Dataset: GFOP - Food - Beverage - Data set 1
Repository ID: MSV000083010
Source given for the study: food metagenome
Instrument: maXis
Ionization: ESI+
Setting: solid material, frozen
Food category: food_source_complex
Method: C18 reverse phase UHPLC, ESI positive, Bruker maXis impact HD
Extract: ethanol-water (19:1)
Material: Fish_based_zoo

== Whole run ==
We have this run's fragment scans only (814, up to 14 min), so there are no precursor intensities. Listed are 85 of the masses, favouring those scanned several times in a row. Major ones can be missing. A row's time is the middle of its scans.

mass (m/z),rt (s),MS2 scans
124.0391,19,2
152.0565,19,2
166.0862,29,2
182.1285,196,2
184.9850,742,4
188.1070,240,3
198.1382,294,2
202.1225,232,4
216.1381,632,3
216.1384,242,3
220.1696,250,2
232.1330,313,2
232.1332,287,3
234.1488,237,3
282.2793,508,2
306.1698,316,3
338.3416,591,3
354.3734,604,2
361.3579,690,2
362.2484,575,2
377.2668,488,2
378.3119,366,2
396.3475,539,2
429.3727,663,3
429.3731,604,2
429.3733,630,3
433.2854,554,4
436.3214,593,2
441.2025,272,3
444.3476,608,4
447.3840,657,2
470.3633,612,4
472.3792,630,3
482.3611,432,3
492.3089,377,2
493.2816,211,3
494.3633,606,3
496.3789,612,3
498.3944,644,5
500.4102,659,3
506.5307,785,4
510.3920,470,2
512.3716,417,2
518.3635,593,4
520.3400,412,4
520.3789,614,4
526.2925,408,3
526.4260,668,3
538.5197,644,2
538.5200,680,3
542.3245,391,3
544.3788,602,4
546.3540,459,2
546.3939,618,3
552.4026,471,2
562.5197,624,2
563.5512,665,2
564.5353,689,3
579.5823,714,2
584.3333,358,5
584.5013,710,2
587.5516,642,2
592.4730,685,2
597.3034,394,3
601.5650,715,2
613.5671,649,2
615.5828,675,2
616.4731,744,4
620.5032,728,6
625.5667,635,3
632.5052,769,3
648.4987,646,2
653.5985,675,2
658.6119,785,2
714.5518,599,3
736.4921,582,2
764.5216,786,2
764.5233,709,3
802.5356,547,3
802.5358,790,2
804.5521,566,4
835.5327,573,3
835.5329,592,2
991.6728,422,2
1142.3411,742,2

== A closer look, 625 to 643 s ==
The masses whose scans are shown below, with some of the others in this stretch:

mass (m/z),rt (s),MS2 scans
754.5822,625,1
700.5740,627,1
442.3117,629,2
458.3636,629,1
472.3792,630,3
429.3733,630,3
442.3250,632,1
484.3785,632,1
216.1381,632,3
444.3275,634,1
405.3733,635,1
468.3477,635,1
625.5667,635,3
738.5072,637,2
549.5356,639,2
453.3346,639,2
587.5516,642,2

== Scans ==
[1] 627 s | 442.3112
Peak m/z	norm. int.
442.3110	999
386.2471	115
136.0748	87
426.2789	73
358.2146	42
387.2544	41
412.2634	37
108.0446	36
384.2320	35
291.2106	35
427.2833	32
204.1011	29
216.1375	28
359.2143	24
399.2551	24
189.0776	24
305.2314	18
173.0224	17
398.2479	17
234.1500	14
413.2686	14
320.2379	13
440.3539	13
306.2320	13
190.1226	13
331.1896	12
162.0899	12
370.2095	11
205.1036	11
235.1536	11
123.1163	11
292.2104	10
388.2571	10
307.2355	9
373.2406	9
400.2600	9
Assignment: Losses from the precursor: C4H8 to 386.2471. By mass alone: 123.1163 C9H15+, 108.0446 C6H6NO+. No formula scored well. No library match.

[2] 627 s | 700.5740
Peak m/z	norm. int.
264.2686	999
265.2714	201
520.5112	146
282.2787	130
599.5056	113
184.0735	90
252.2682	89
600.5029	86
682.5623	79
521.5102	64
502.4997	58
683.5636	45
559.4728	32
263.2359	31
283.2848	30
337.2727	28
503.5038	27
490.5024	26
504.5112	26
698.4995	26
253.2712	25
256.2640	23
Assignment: hexosylceramide; HexCer 18:1;O2/16:0; C40H77NO8; [M+H]+.
Assigned peaks: m/z 682.5623 C40H76NO7+ (loss of H2O); m/z 599.5056 C39H67O4+; m/z 502.4997 C34H64NO+ (loss of C6H14O7); m/z 282.2787 C18H36NO+; m/z 264.2686 C18H34N+; m/z 252.2682 C17H34N+

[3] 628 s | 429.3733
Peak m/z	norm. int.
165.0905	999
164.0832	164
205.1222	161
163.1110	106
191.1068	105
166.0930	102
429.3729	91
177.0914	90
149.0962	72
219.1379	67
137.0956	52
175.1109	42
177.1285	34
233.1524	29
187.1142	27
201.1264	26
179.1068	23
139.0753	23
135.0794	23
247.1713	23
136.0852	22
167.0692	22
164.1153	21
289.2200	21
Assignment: Likely formula C29H48O2 ([M+H]+, ion C29H49O2+).
Assigned peaks: m/z 429.3729 C29H49O2+ precursor; m/z 219.1379 C14H19O2+; m/z 205.1222 C13H17O2+; m/z 191.1068 C12H15O2+; m/z 177.0914 C11H13O2+; m/z 175.1109 C12H15O+; m/z 165.0905 C10H13O2+; m/z 164.0832 C10H12O2+•; m/z 163.1110 C11H15O+; m/z 149.0962 C10H13O+; m/z 137.0956 C9H13O+

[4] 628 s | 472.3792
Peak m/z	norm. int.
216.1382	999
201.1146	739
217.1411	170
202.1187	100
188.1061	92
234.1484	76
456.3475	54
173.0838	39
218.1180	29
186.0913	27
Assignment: Likely formula C30H49NO3 ([M+H]+, ion C30H50NO3+).
Assigned peaks: m/z 456.3475 C29H46NO3+ (loss of CH4); m/z 234.1484 C14H20NO2+; m/z 216.1382 C14H18NO+; m/z 201.1146 C13H15NO+•; m/z 188.1061 C12H14NO+

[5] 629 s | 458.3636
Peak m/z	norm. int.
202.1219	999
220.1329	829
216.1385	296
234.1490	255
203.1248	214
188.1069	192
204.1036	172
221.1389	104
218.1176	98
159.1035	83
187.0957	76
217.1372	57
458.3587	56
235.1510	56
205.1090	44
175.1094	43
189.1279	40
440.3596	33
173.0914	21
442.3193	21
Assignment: Ion formula probably C29H48NO3+.
Assigned peaks: m/z 458.3587 C29H48NO3+ precursor; m/z 234.1490 C14H20NO2+; m/z 220.1329 C13H18NO2+; m/z 218.1176 C13H16NO2+; m/z 216.1385 C14H18NO+; m/z 202.1219 C13H16NO+; m/z 189.1279 C13H17O+; m/z 188.1069 C12H14NO+

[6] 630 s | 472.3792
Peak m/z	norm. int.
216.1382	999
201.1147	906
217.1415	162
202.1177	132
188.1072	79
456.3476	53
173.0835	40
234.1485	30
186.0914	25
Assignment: Likely formula C30H49NO3 ([M+H]+, ion C30H50NO3+).
Assigned peaks: m/z 456.3476 C29H46NO3+ (loss of CH4); m/z 216.1382 C14H18NO+; m/z 201.1147 C13H15NO+•; m/z 188.1072 C12H14NO+

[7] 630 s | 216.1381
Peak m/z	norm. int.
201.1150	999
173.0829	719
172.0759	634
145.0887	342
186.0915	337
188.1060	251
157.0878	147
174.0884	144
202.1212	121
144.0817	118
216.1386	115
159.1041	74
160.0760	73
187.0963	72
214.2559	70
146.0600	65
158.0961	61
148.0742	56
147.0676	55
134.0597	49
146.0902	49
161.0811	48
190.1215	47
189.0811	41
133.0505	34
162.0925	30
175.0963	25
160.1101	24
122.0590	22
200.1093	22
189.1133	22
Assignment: Ion formula C14H18NO+; adduct and structure open.
Assigned peaks: m/z 216.1386 C14H18NO+ precursor; m/z 201.1150 C13H15NO+•; m/z 188.1060 C12H14NO+ (loss of C2H4); m/z 186.0915 C12H12NO+ (loss of C2H6); m/z 173.0829 C11H11NO+•; m/z 172.0759 C11H10NO+ (loss of C3H8); m/z 160.0760 C10H10NO+ (loss of C4H8); m/z 158.0961 C11H12N+ (loss of C3H6O); m/z 157.0878 C11H11N+•; m/z 146.0600 C9H8NO+ (loss of C5H10); m/z 145.0887 C10H11N+•; m/z 134.0597 C8H8NO+ (loss of C6H10)

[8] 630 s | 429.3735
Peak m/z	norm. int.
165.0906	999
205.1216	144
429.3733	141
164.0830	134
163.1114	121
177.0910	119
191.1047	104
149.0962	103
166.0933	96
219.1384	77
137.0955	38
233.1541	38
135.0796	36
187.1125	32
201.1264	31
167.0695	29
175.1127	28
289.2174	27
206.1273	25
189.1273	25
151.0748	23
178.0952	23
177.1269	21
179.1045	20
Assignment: Likely formula C29H48O2 ([M+H]+, ion C29H49O2+).
Assigned peaks: m/z 429.3733 C29H49O2+ precursor; m/z 219.1384 C14H19O2+; m/z 205.1216 C13H17O2+; m/z 177.0910 C11H13O2+; m/z 165.0906 C10H13O2+; m/z 164.0830 C10H12O2+•; m/z 163.1114 C11H15O+; m/z 149.0962 C10H13O+

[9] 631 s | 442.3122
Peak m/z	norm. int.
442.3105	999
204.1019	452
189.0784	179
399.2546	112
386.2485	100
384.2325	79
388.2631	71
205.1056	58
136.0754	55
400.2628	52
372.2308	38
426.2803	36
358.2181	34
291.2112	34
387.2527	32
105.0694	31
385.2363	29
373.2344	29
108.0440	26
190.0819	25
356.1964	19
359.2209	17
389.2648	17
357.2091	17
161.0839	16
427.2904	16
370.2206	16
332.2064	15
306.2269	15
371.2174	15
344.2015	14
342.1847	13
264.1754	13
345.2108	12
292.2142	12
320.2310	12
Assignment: Losses from the precursor: C4H8 to 386.2485. By mass alone: 136.0754 C8H10NO+, 108.0440 C6H6NO+, 105.0694 C8H9+. No formula scored well. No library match.

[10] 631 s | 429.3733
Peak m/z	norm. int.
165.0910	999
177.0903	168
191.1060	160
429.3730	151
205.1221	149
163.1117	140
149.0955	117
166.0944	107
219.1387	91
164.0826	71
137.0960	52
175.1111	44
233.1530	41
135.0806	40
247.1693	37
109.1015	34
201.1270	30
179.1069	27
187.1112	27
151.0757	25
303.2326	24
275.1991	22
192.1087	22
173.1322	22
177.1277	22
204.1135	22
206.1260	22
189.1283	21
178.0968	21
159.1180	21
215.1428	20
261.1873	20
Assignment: Ion formula C29H49O2+; adduct and structure open. Likely class: Prenol lipids.
Assigned peaks: m/z 429.3730 C29H49O2+ precursor; m/z 233.1530 C15H21O2+ (loss of C14H28); m/z 219.1387 C14H19O2+; m/z 205.1221 C13H17O2+; m/z 191.1060 C12H15O2+; m/z 177.0903 C11H13O2+; m/z 175.1111 C12H15O+; m/z 165.0910 C10H13O2+; m/z 163.1117 C11H15O+; m/z 149.0955 C10H13O+; m/z 137.0960 C9H13O+

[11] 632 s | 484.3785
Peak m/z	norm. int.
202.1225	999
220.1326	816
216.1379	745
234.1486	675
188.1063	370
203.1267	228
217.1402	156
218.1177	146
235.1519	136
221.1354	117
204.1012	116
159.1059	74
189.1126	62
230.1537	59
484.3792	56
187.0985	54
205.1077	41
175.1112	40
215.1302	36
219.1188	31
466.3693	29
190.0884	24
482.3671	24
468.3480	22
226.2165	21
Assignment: Ion formula probably C31H50NO3+.
Assigned peaks: m/z 484.3792 C31H50NO3+ precursor; m/z 234.1486 C14H20NO2+; m/z 230.1537 C15H20NO+; m/z 220.1326 C13H18NO2+; m/z 218.1177 C13H16NO2+; m/z 216.1379 C14H18NO+; m/z 204.1012 C12H14NO2+; m/z 202.1225 C13H16NO+; m/z 188.1063 C12H14NO+; m/z 175.1112 C12H15O+

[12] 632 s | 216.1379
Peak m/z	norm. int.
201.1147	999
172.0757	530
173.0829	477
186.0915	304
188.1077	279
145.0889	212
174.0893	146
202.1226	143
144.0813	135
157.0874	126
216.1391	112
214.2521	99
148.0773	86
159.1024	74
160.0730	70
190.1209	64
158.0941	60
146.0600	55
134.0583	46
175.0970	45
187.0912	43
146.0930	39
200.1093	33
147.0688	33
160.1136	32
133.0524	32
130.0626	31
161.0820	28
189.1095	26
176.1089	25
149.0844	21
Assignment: Ion formula C14H18NO+; adduct and structure open.
Assigned peaks: m/z 216.1391 C14H18NO+ precursor; m/z 202.1226 C13H16NO+ (loss of CH2); m/z 201.1147 C13H15NO+•; m/z 188.1077 C12H14NO+ (loss of C2H4); m/z 186.0915 C12H12NO+ (loss of C2H6); m/z 173.0829 C11H11NO+•; m/z 172.0757 C11H10NO+ (loss of C3H8); m/z 146.0600 C9H8NO+ (loss of C5H10); m/z 145.0889 C10H11N+•; m/z 144.0813 C10H10N+ (loss of C4H8O)

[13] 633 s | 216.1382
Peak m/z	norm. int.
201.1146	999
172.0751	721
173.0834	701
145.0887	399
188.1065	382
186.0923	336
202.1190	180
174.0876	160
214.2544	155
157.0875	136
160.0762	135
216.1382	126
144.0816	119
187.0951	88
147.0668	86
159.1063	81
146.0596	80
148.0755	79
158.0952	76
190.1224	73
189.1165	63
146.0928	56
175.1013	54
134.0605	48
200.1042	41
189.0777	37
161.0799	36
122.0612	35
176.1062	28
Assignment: Ion formula C14H18NO+; adduct and structure open.
Assigned peaks: m/z 216.1382 C14H18NO+ precursor; m/z 201.1146 C13H15NO+•; m/z 190.1224 C12H16NO+ (loss of C2H2); m/z 188.1065 C12H14NO+ (loss of C2H4); m/z 173.0834 C11H11NO+•; m/z 172.0751 C11H10NO+ (loss of C3H8); m/z 160.0762 C10H10NO+ (loss of C4H8); m/z 148.0755 C9H10NO+ (loss of C5H8); m/z 146.0596 C9H8NO+ (loss of C5H10); m/z 145.0887 C10H11N+•; m/z 144.0816 C10H10N+ (loss of C4H8O); m/z 134.0605 C8H8NO+ (loss of C6H10)

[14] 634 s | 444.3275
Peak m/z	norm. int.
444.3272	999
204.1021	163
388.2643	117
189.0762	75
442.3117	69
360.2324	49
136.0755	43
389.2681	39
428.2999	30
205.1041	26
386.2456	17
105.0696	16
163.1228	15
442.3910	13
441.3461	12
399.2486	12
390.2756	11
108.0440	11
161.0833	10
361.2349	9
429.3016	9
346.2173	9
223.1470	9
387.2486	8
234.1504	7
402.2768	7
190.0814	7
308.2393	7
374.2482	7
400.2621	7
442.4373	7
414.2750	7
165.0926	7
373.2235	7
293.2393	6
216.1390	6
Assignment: Losses from the precursor: C4H8 to 388.2643. By mass alone: 163.1228 C10H15N2+, 136.0755 C8H10NO+, 105.0696 C8H9+. No formula scored well. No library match.

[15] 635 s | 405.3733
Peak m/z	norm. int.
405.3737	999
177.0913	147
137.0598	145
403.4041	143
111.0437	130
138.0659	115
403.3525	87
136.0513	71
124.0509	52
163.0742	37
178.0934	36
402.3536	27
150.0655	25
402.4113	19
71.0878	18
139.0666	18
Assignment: Ion formula probably C27H49O2+. This scan alone may not settle the call.

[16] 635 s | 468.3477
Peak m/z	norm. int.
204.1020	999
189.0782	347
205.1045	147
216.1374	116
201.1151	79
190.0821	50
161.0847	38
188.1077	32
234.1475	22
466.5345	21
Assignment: Ion formula probably C30H46NO3+.
Assigned peaks: m/z 216.1374 C14H18NO+; m/z 204.1020 C12H14NO2+; m/z 189.0782 C11H11NO2+•

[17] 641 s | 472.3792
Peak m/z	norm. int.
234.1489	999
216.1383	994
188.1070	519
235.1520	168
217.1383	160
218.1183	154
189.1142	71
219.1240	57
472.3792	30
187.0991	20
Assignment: Ion formula probably C30H50NO3+.
Assigned peaks: m/z 472.3792 C30H50NO3+ precursor; m/z 234.1489 C14H20NO2+; m/z 218.1183 C13H16NO2+; m/z 216.1383 C14H18NO+; m/z 188.1070 C12H14NO+

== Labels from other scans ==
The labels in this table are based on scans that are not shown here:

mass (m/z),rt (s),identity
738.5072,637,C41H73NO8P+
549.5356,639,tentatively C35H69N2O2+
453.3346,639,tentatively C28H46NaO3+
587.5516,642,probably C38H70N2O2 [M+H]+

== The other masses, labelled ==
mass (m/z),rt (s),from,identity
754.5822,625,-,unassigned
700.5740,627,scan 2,"HexCer 18:1;O2/16:0, C40H77NO8 [M+H]+"
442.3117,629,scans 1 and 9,unassigned
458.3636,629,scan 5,tentatively C29H48NO3+
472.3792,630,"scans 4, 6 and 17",probably C30H49NO3 [M+H]+
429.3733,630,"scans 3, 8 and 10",probably C29H48O2 [M+H]+
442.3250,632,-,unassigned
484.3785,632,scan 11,tentatively C31H50NO3+
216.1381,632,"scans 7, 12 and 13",C14H18NO+
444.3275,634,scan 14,unassigned
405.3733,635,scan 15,tentatively C27H49O2+
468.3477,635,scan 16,tentatively C30H46NO3+
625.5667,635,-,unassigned